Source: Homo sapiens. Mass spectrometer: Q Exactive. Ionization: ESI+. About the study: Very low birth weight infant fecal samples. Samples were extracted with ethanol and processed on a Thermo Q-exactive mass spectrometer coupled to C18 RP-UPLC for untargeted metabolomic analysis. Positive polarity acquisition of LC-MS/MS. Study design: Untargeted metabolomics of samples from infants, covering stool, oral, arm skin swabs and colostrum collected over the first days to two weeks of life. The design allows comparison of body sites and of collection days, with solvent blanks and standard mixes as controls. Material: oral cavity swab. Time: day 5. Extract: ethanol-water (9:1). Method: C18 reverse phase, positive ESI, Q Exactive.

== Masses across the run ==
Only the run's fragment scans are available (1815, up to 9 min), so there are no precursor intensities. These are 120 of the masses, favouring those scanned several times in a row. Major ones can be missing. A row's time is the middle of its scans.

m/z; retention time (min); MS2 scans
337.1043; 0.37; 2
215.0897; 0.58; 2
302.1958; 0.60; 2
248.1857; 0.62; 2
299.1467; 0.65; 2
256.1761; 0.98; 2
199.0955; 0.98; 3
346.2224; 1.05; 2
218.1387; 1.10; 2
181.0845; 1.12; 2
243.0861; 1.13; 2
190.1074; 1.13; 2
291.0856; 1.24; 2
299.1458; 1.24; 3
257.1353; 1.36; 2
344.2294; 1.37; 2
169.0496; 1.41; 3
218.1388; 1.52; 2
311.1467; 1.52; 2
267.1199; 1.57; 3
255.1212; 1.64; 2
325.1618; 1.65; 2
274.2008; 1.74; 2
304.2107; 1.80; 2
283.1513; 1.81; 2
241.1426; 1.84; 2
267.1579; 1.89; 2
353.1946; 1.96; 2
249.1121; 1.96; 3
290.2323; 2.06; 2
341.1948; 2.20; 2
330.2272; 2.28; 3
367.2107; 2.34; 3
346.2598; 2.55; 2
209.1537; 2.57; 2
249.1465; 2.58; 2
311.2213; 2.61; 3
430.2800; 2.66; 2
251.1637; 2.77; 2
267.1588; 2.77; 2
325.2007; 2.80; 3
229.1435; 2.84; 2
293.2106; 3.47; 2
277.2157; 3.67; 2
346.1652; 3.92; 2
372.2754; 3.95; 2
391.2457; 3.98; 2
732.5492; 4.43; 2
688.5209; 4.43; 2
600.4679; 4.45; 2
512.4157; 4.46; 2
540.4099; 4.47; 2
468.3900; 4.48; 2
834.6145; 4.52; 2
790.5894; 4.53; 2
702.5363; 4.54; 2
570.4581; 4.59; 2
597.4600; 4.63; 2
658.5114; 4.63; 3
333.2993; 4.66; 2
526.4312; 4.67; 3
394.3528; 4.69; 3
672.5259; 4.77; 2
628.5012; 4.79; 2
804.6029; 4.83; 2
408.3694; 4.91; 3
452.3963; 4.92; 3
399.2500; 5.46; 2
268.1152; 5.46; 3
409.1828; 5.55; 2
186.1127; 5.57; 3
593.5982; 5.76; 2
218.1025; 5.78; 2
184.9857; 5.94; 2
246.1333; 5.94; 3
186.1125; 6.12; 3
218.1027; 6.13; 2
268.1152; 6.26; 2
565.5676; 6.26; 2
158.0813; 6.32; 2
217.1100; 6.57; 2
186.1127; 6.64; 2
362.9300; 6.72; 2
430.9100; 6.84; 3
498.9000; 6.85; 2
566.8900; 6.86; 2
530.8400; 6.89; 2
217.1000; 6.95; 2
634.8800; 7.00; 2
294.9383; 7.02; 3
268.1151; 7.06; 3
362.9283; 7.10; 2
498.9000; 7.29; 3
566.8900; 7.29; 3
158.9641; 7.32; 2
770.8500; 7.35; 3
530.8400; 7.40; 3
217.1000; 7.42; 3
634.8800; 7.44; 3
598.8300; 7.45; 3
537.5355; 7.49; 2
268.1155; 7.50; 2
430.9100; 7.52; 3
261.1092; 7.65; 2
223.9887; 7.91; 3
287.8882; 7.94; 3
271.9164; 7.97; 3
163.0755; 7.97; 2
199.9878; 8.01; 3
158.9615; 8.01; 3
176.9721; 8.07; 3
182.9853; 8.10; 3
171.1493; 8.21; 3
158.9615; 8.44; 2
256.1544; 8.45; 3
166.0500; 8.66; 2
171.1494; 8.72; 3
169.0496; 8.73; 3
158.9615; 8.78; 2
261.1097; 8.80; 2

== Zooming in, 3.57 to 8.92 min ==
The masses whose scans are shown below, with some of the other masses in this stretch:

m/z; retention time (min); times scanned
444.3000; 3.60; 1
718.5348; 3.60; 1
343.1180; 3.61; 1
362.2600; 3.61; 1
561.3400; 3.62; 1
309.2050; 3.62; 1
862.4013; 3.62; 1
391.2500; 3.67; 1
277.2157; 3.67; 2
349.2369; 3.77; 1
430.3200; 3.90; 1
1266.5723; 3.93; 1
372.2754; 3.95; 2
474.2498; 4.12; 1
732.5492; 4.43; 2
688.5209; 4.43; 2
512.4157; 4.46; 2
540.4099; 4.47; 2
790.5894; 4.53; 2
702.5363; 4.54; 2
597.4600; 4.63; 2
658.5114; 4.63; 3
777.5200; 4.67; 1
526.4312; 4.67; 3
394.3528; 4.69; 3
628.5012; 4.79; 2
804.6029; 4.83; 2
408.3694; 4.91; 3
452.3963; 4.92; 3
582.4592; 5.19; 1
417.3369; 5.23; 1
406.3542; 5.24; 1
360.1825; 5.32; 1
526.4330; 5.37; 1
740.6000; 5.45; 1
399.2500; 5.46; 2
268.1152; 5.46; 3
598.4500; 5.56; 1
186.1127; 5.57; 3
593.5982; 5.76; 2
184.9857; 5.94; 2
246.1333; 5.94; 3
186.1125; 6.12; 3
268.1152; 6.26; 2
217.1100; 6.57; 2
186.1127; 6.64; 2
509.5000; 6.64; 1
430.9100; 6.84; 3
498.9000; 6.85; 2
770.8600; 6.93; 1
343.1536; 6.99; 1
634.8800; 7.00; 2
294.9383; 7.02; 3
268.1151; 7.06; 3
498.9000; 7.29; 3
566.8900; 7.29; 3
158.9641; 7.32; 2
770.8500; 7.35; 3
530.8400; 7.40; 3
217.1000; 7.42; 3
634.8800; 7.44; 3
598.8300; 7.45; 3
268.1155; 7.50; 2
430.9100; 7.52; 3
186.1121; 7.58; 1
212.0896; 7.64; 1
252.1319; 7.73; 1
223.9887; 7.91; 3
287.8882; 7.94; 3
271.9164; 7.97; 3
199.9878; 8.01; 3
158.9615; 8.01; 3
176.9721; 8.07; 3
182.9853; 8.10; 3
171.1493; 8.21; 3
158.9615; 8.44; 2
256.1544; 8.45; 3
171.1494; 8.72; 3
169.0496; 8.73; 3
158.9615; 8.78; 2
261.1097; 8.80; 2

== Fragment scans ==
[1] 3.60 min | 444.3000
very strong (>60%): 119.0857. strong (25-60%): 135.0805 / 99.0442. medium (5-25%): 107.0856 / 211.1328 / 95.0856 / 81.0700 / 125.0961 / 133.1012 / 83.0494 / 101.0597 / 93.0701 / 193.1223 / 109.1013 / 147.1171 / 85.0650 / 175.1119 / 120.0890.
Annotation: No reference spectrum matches. Formula: undetermined. By mass alone: 147.1171 C11H15+, 133.1012 C10H13+, 119.0857 C9H11+, 109.1013 C8H13+, 107.0856 C8H11+, 95.0856 C7H11+, 93.0701 C7H9+, 81.0700 C6H9+.

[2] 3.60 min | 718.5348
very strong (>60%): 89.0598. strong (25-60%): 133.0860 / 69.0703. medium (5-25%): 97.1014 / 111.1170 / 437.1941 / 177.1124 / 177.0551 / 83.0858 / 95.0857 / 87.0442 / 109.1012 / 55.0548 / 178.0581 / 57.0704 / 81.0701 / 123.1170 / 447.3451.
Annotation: [M+NH4]+ of C35H72O13; a weak lead is CCCCCCCCCCCOCCOCCOCCOCCOCCOCCOCCOCCOCCOCCOCCOCCO or something close to it.
Peak assignments: 55.0548 C4H7+ | 57.0704 C4H9+ | 69.0703 C5H9+ | 81.0701 C6H9+ | 83.0858 C6H11+ | 87.0442 C4H7O2+ | 89.0598 C4H9O2+ | 95.0857 C7H11+ | 97.1014 C7H13+ | 109.1012 C8H13+ | 111.1170 C8H15+ | 123.1170 C9H15+ | 133.0860 C6H13O3+ | 177.0551 C10H9O3+ | 177.1124 C8H17O4+
Structure candidates for C35H72O13 [M+NH4]+, most likely first: CCCCCCCCCCCOCCOCCOCCOCCOCCOCCOCCOCCOCCOCCOCCOCCO (24%) | not listed (76%)

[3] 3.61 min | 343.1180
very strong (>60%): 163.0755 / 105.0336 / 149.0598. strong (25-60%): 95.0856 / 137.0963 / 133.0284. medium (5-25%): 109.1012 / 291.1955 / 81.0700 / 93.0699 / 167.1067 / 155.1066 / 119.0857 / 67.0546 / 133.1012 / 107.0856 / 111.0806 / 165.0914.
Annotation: Likely formula C19H18O6 ([M+H]+, ion C19H19O6+).
Peak assignments: 67.0546 C5H7+ | 81.0700 C6H9+ | 93.0699 C7H9+ | 95.0856 C7H11+ | 105.0336 C7H5O+ | 107.0856 C8H11+ | 109.1012 C8H13+ | 111.0806 C7H11O+ | 119.0857 C9H11+ | 133.0284 C8H5O2+ | 133.1012 C10H13+ | 137.0963 C9H13O+ | 149.0598 C9H9O2+ | 163.0755 C10H11O2+ | 165.0914 C10H13O2+
Structure candidates for C19H18O6 [M+H]+, most likely first: 2-[2-(2-oxo-2-phenylacetyl)oxyethoxy]ethyl benzoate, O=C(OCCOCCOC(=O)c1ccccc1)C(=O)c1ccccc1 (25%) | [3-(2-benzoyloxyethoxy)-3-oxopropyl] benzoate, O=C(CCOC(=O)c1ccccc1)OCCOC(=O)c1ccccc1 (4%) | not listed (71%)

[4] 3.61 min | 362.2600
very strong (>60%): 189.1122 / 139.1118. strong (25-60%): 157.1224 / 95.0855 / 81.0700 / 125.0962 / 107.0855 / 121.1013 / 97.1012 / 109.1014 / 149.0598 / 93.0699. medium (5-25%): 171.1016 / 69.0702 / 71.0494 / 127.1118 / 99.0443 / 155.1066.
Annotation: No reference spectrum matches. Formula: undetermined. By mass alone: 121.1013 C9H13+, 109.1014 C8H13+, 107.0855 C8H11+, 97.1012 C7H13+, 95.0855 C7H11+, 93.0699 C7H9+, 81.0700 C6H9+, 69.0702 C5H9+.

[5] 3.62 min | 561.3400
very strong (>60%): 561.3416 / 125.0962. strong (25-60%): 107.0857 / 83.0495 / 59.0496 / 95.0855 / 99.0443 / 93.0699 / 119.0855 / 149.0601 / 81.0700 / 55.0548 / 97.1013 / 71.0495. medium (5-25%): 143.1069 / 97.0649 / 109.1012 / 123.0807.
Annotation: Tentative composition C30H50NaO8+. Another ion of the same compound would help confirm this.
Peak assignments: 55.0548 C4H7+ | 59.0496 C3H7O+ | 71.0495 C4H7O+ | 81.0700 C6H9+ | 83.0495 C5H7O+ | 93.0699 C7H9+ | 95.0855 C7H11+ | 97.0649 C6H9O+ | 97.1013 C7H13+ | 99.0443 C5H7O2+ | 107.0857 C8H11+ | 109.1012 C8H13+ | 119.0855 C9H11+ | 123.0807 C8H11O+ | 125.0962 C8H13O+ | 143.1069 C8H15O2+ | 149.0601 C9H9O2+ | 561.3416 precursor

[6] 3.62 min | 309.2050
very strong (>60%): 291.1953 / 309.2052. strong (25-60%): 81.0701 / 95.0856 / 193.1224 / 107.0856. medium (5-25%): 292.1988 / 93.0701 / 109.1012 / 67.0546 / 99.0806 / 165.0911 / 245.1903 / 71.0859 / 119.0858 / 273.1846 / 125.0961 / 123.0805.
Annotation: Tentatively the lipid FA 18:4;O2 (C18H28O4, [M+H]+).
Peak assignments: 67.0546 C5H7+ | 71.0859 C5H11+ | 81.0701 C6H9+ | 93.0701 C7H9+ | 95.0856 C7H11+ | 99.0806 C6H11O+ | 107.0856 C8H11+ | 109.1012 C8H13+ | 119.0858 C9H11+ | 123.0805 C8H11O+ | 125.0961 C8H13O+ | 165.0911 C10H13O2+ | 193.1224 C12H17O2+ | 245.1903 C17H25O+ (CH2O2 + H2O lost) | 273.1846 C18H25O2+ (2 H2O lost) | 291.1953 C18H27O3+ (H2O lost) | 309.2052 precursor

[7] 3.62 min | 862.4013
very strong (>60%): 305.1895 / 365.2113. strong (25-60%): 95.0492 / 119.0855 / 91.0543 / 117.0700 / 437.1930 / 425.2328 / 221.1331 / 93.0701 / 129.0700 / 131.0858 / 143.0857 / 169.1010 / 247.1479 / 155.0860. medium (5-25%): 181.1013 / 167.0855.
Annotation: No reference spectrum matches. Formula: undetermined. By mass alone: 169.1010 C13H13+, 155.0860 C12H11+, 143.0857 C11H11+, 131.0858 C10H11+, 129.0700 C10H9+, 119.0855 C9H11+, 117.0700 C9H9+, 93.0701 C7H9+, 91.0543 C7H7+. Commonly read as 91.0543 (benzyl or tropylium), though other structures fit.

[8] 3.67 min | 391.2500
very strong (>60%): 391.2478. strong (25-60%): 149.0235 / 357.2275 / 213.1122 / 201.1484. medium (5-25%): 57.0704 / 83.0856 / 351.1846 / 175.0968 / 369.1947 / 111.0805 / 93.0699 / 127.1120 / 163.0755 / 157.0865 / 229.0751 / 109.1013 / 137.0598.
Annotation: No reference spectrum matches. Formula: undetermined. By mass alone: 157.0865 C8H13O3+, 109.1013 C8H13+, 93.0699 C7H9+, 83.0856 C6H11+, 57.0704 C4H9+.

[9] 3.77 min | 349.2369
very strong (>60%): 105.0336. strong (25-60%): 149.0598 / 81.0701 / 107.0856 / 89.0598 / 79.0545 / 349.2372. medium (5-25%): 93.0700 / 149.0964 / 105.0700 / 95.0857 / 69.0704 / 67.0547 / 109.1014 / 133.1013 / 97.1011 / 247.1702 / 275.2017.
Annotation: Tentative composition C21H33O4+.
Peak assignments: 67.0547 C5H7+ | 69.0704 C5H9+ | 79.0545 C6H7+ | 81.0701 C6H9+ | 93.0700 C7H9+ | 95.0857 C7H11+ | 97.1011 C7H13+ | 105.0336 C7H5O+ | 105.0700 C8H9+ | 107.0856 C8H11+ | 109.1014 C8H13+ | 133.1013 C10H13+ | 149.0598 C9H9O2+ | 149.0964 C10H13O+ | 247.1702 C16H23O2+ | 275.2017 C18H27O2+ (C3H6O2 lost) | 349.2372 precursor

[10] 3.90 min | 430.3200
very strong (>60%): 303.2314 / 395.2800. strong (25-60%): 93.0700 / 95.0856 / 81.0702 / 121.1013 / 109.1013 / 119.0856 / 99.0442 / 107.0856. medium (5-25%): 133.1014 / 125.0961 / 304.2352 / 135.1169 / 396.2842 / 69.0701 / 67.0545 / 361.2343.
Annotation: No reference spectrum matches. Formula: undetermined. By mass alone: 135.1169 C10H15+, 133.1014 C10H13+, 121.1013 C9H13+, 119.0856 C9H11+, 109.1013 C8H13+, 107.0856 C8H11+, 95.0856 C7H11+, 93.0700 C7H9+, 81.0702 C6H9+, 69.0701 C5H9+, 67.0545 C5H7+.

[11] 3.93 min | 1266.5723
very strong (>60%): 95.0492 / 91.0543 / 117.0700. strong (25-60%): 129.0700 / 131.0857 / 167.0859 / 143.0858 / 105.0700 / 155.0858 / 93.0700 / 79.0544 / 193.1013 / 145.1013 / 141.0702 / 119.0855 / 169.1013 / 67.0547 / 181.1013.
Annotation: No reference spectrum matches. Formula: undetermined. By mass alone: 169.1013 C13H13+, 155.0858 C12H11+, 145.1013 C11H13+, 143.0858 C11H11+, 141.0702 C11H9+, 131.0857 C10H11+, 129.0700 C10H9+, 119.0855 C9H11+, 117.0700 C9H9+, 105.0700 C8H9+, 93.0700 C7H9+, 91.0543 C7H7+, 79.0544 C6H7+, 67.0547 C5H7+. Commonly read as 91.0543 (benzyl or tropylium), though other structures fit.

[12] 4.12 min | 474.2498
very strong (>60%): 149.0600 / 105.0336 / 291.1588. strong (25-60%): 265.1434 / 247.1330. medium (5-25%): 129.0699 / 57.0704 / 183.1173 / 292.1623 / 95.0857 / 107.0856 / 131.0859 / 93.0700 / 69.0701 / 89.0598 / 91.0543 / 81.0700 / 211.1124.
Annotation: Tentative composition C26H36NO7+.
Peak assignments: 57.0704 C4H9+ | 69.0701 C5H9+ | 81.0700 C6H9+ | 91.0543 C7H7+ | 93.0700 C7H9+ | 95.0857 C7H11+ | 105.0336 C7H5O+ | 107.0856 C8H11+ | 129.0699 C10H9+ | 131.0859 C10H11+ | 149.0600 C9H9O2+ | 183.1173 C14H15+ | 211.1124 C15H15O+ | 247.1330 C15H19O3+ | 265.1434 C15H21O4+ | 291.1588 C17H23O4+

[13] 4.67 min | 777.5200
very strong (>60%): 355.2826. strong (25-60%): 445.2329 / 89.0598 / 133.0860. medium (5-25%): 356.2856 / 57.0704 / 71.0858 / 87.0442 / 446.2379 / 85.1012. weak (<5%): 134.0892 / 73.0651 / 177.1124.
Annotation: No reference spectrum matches. Formula: undetermined. By mass alone: 89.0598 C4H9O2+, 87.0442 C4H7O2+, 85.1012 C6H13+, 71.0858 C5H11+, 57.0704 C4H9+. Commonly read as 89.0598 (polyethylene glycol unit), though other structures fit.

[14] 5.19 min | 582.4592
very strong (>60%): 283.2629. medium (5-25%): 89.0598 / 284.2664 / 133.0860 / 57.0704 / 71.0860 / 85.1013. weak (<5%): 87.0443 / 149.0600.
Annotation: Likely CCCCCCCCCCCCCCCC(=O)OCCOCCOCCOCCOCCOCCOCCO or a close isomer (C30H60O9, [M+NH4]+).
Peak assignments: 57.0704 C4H9+ | 71.0860 C5H11+ | 85.1013 C6H13+ | 87.0443 C4H7O2+ | 89.0598 C4H9O2+ | 133.0860 C6H13O3+ | 149.0600 C9H9O2+ | 283.2629 C18H35O2+

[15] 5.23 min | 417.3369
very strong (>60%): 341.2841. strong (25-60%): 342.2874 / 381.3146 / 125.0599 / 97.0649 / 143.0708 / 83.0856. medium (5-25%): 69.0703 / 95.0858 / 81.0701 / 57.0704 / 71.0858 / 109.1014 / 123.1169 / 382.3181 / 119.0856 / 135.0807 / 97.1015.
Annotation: Likely formula C27H44O3 ([M+H]+, ion C27H45O3+).
Peak assignments: 57.0704 C4H9+ | 69.0703 C5H9+ | 71.0858 C5H11+ | 81.0701 C6H9+ | 83.0856 C6H11+ | 95.0858 C7H11+ | 97.0649 C6H9O+ | 97.1015 C7H13+ | 109.1014 C8H13+ | 119.0856 C9H11+ | 123.1169 C9H15+ | 125.0599 C7H9O2+ | 135.0807 C9H11O+ | 143.0708 C7H11O3+ | 341.2841 C24H37O+ (C3H8O2 lost) | 381.3146 C27H41O+ (2 H2O lost)
Structure candidates for C27H44O3 [M+H]+, most likely first: Calcitriol, C=C1C(=CC=C2CCCC3(C)C2CCC3C(C)CCCC(C)(C)O)CC(O)CC1O (11%) | Paricalcitol, CC(C=CC(C)C(C)(C)O)C1CCC2C(=CC=C3CC(O)CC(O)C3)CCCC21C (5%) | C=C1CCC(O)C(O)C1=CC=C1CCCC2(C)C1CCC2C(C)CCCC(C)(C)O (4%) | Secalciferol, C=C1CCC(O)CC1=CC=C1CCCC2(C)C1CCC2C(C)CCC(O)C(C)(C)O (3%) | not listed (77%)

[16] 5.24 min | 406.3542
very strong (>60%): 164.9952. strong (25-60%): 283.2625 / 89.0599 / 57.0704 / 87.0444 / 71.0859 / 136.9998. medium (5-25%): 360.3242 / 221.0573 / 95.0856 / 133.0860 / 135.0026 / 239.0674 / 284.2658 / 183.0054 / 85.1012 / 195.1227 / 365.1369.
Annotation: Tentative composition C22H48NO5+. A better scan would help confirm this.

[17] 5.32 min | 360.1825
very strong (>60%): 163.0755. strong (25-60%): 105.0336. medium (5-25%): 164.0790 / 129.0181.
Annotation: [M+NH4]+ of C20H22O5; best candidate, uncertain: Di(propylene glycol) dibenzoate, CC(COCC(C)OC(=O)c1ccccc1)OC(=O)c1ccccc1.
Peak assignments: 105.0336 C7H5O+ | 129.0181 C5H5O4+ | 163.0755 C10H11O2+
Structure candidates for C20H22O5 [M+NH4]+, most likely first: Di(propylene glycol) dibenzoate, CC(COCC(C)OC(=O)c1ccccc1)OC(=O)c1ccccc1 (63%) | 2-(2-benzoyloxypropoxy)propyl benzoate, CC(COC(=O)c1ccccc1)OCC(C)OC(=O)c1ccccc1 (14%) | 2-(1-benzoyloxypropan-2-yloxy)propyl benzoate, CC(COC(=O)c1ccccc1)OC(C)COC(=O)c1ccccc1 (6%) | 3-(3-benzoyloxypropoxy)propyl benzoate, O=C(OCCCOCCCOC(=O)c1ccccc1)c1ccccc1 (4%) | not listed (13%)

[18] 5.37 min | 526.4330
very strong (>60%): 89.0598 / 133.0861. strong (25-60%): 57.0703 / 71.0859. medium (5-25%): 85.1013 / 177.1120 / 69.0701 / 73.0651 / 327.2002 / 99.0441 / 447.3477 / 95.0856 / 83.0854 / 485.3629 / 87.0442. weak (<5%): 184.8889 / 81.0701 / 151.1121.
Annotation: [M+NH4]+ of C27H56O8; a weak lead is CCCCCCCCCCCCCOCCOCCOCCOCCOCCOCCOCCO or something close to it. Class: Organooxygen compounds.
Peak assignments: 57.0703 C4H9+ | 69.0701 C5H9+ | 71.0859 C5H11+ | 73.0651 C4H9O+ | 81.0701 C6H9+ | 83.0854 C6H11+ | 85.1013 C6H13+ | 87.0442 C4H7O2+ | 95.0856 C7H11+ | 99.0441 C5H7O2+ | 151.1121 C10H15O+ | 327.2002 C14H31O8+

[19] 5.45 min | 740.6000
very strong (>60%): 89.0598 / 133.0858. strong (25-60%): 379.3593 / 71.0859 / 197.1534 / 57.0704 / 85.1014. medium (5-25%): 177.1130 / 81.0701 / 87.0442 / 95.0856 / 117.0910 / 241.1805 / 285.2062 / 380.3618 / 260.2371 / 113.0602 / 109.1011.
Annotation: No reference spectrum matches. Formula: undetermined. By mass alone: 113.0602 C6H9O2+, 109.1011 C8H13+, 95.0856 C7H11+, 89.0598 C4H9O2+, 87.0442 C4H7O2+, 85.1014 C6H13+, 81.0701 C6H9+, 71.0859 C5H11+, 57.0704 C4H9+. Commonly read as 89.0598 (polyethylene glycol unit), though other structures fit.

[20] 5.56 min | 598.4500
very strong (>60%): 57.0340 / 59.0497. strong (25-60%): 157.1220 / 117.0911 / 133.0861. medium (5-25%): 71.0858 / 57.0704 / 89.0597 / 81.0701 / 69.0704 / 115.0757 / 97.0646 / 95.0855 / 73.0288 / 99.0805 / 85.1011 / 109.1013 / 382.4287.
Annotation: Likely formula C30H60O10 ([M+NH4]+, ion C30H64NO10+).
Peak assignments: 57.0340 C3H5O+ | 57.0704 C4H9+ | 59.0497 C3H7O+ | 69.0704 C5H9+ | 71.0858 C5H11+ | 73.0288 C3H5O2+ | 81.0701 C6H9+ | 85.1011 C6H13+ | 89.0597 C4H9O2+ | 95.0855 C7H11+ | 97.0646 C6H9O+ | 99.0805 C6H11O+ | 109.1013 C8H13+ | 115.0757 C6H11O2+ | 117.0911 C6H13O2+ | 133.0861 C6H13O3+ | 157.1220 C9H17O2+
Structure candidates for C30H60O10 [M+NH4]+, most likely first: C=CCOCC(C)OCC(C)OCC(C)OCC(C)OCC(C)OCC(C)OCC(C)OCC(C)OCC(C)O (in silico) (7%) | C=CCOC(C)COC(C)COC(C)COC(C)COC(C)COC(C)COC(C)COC(C)COC(C)CO (in silico) (4%) | not listed (89%)

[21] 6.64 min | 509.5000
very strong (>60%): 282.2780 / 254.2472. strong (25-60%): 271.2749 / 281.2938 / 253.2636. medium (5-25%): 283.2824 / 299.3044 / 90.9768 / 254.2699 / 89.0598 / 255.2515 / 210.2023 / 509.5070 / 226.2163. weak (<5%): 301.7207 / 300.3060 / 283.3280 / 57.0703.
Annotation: Likely N-[2-(tetradecanoylamino)ethyl]hexadecanamide, CCCCCCCCCCCCCCCC(=O)NCCNC(=O)CCCCCCCCCCCCC or a close isomer (C32H64N2O2, [M+H]+).
Peak assignments: 57.0703 C4H9+ | 226.2163 C14H28NO+ | 253.2636 C16H33N2+ | 254.2472 C16H32NO+ | 271.2749 C16H35N2O+ | 281.2938 C18H37N2+ | 282.2780 C18H36NO+ | 299.3044 C18H39N2O+ | 509.5070 precursor

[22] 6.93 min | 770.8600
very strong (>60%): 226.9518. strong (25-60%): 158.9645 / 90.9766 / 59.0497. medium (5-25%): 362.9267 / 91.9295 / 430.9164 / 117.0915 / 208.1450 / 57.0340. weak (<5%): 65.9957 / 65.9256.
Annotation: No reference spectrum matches. Formula: undetermined. By mass alone: 117.0915 C6H13O2+, 59.0497 C3H7O+, 57.0340 C3H5O+.

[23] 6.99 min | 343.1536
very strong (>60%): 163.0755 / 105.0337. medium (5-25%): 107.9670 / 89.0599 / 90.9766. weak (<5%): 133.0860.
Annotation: [M+H]+ of C20H22O5; best candidate, uncertain: Di(propylene glycol) dibenzoate, CC(COCC(C)OC(=O)c1ccccc1)OC(=O)c1ccccc1. Class: Benzene and substituted derivatives.
Peak assignments: 105.0337 C7H5O+ | 163.0755 C10H11O2+
Structure candidates for C20H22O5 [M+H]+, most likely first: Di(propylene glycol) dibenzoate, CC(COCC(C)OC(=O)c1ccccc1)OC(=O)c1ccccc1 (59%) | 2-(2-benzoyloxypropoxy)propyl benzoate, CC(COC(=O)c1ccccc1)OCC(C)OC(=O)c1ccccc1 (11%) | 3-(3-benzoyloxypropoxy)propyl benzoate, O=C(OCCCOCCCOC(=O)c1ccccc1)c1ccccc1 (10%) | 2-(1-benzoyloxypropan-2-yloxy)propyl benzoate, CC(COC(=O)c1ccccc1)OC(C)COC(=O)c1ccccc1 (9%) | not listed (11%)

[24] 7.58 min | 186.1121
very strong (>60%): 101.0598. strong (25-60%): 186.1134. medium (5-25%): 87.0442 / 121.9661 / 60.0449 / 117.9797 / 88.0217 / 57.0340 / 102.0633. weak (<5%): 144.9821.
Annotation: Tentative composition C9H16NO3+.
Peak assignments: 57.0340 C3H5O+ | 60.0449 C2H6NO+ | 87.0442 C4H7O2+ (C5H9NO lost) | 101.0598 C5H9O2+ (C4H7NO lost) | 186.1134 precursor

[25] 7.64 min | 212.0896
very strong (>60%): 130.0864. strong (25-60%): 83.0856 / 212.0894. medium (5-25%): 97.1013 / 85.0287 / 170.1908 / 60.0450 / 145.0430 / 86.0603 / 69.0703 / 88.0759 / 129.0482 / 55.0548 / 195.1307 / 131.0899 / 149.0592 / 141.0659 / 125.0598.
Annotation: Likely formula C8H15NO4 ([M+Na]+, ion C8H15NNaO4+). Class: Carboxylic acids and derivatives. Another ion of the same compound would help confirm this.
Peak assignments: 55.0548 C4H7+ | 60.0450 C2H6NO+ | 69.0703 C5H9+ | 83.0856 C6H11+ | 85.0287 C4H5O2+ | 86.0603 C4H8NO+ | 88.0759 C4H10NO+ | 97.1013 C7H13+ | 125.0598 C7H9O2+ | 130.0864 C6H12NO2+ (C2H3NaO2 lost) | 212.0894 precursor

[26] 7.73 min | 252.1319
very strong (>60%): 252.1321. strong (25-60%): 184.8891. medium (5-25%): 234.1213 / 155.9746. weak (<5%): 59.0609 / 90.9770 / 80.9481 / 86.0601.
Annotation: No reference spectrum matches. Formula: undetermined. Mass differences fit H2O to 234.1213. By mass alone: 86.0601 C4H8NO+, 59.0609 C2H7N2+.

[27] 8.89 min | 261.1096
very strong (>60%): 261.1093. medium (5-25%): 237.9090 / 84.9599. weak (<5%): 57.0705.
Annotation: Reads as inorganic or metal-containing ion. A better scan would help confirm this.

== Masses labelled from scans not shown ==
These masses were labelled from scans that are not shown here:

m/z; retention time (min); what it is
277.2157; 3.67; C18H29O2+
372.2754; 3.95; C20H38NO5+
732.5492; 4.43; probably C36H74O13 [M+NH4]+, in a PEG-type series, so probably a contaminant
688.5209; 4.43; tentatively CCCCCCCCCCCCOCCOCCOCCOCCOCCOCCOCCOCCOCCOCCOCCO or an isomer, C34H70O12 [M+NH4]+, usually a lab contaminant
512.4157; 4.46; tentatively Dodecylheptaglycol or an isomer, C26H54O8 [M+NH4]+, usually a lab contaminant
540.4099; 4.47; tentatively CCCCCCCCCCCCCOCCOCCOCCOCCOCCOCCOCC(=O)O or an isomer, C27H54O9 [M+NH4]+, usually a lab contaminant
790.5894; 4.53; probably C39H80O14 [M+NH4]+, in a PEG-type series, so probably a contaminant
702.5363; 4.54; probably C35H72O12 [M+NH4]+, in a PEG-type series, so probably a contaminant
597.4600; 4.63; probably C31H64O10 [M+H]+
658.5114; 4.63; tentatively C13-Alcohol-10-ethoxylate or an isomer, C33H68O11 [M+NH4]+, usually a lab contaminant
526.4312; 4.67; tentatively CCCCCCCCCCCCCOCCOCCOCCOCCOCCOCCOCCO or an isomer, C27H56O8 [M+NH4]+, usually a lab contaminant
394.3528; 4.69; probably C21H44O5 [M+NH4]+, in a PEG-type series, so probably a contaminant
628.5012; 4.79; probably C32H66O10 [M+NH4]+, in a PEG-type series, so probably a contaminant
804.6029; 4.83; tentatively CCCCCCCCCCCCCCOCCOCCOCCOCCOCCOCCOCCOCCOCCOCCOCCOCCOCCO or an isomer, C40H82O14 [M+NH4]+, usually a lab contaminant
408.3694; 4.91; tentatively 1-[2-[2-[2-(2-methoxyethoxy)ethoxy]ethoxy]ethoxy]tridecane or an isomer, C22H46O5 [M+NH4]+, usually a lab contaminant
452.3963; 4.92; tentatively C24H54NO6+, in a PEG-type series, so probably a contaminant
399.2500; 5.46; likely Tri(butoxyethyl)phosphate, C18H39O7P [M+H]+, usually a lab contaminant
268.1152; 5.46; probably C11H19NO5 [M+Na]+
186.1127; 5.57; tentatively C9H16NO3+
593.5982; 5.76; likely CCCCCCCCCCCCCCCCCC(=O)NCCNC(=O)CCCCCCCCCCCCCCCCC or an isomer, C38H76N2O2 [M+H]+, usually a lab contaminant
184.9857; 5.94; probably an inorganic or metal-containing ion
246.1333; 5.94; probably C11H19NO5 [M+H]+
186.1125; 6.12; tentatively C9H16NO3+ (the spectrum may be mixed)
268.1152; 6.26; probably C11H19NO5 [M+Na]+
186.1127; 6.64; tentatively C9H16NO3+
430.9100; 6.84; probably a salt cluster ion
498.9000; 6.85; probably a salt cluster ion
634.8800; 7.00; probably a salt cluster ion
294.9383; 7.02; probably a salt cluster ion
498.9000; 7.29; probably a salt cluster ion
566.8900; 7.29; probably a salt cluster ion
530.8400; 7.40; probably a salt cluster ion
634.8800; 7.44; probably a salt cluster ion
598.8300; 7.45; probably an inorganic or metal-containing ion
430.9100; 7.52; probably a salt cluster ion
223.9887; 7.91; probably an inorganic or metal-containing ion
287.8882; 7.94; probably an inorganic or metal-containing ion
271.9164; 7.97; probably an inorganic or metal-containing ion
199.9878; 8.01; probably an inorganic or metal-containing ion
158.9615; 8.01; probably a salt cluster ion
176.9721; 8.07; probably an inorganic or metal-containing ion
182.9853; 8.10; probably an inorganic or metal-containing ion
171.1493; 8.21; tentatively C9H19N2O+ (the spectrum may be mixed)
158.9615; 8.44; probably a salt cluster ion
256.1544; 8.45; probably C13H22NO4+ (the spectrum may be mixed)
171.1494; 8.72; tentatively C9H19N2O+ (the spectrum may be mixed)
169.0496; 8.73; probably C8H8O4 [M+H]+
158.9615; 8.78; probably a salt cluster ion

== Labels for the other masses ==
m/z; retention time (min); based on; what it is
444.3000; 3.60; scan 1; unknown
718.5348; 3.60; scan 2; tentatively CCCCCCCCCCCOCCOCCOCCOCCOCCOCCOCCOCCOCCOCCOCCOCCO or an isomer, C35H72O13 [M+NH4]+, usually a lab contaminant
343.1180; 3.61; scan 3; probably C19H18O6 [M+H]+
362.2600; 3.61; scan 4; unknown
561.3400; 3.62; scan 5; tentatively C30H50NaO8+
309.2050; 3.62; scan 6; tentatively FA 18:4;O2, C18H28O4 [M+H]+
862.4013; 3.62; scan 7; unknown
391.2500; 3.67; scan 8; unknown
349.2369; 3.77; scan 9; tentatively C21H33O4+
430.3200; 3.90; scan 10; unknown
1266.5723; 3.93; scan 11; unknown
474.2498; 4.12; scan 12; tentatively C26H36NO7+
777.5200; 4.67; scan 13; unknown
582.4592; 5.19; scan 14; likely CCCCCCCCCCCCCCCC(=O)OCCOCCOCCOCCOCCOCCOCCO or an isomer, C30H60O9 [M+NH4]+, usually a lab contaminant
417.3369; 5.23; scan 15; probably C27H44O3 [M+H]+
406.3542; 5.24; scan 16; tentatively C22H48NO5+
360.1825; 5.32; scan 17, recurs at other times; tentatively Di(propylene glycol) dibenzoate, C20H22O5 [M+NH4]+, usually a lab contaminant (perhaps background, or a peak's tail)
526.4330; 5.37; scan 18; tentatively CCCCCCCCCCCCCOCCOCCOCCOCCOCCOCCOCCO or an isomer, C27H56O8 [M+NH4]+, usually a lab contaminant
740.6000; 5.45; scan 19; unknown
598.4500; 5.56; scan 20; probably C30H60O10 [M+NH4]+
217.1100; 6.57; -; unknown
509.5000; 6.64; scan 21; likely N-[2-(tetradecanoylamino)ethyl]hexadecanamide or an isomer, C32H64N2O2 [M+H]+, usually a lab contaminant
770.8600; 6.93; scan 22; unknown
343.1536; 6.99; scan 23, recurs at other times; tentatively Di(propylene glycol) dibenzoate, C20H22O5 [M+H]+, usually a lab contaminant (perhaps background, or a peak's tail)
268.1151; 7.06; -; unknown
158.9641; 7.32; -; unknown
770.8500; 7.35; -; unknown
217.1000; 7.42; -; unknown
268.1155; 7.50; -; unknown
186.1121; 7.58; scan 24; tentatively C9H16NO3+
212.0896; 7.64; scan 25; probably C8H15NO4 [M+Na]+
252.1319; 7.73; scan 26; unknown
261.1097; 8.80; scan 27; probably an inorganic or metal-containing ion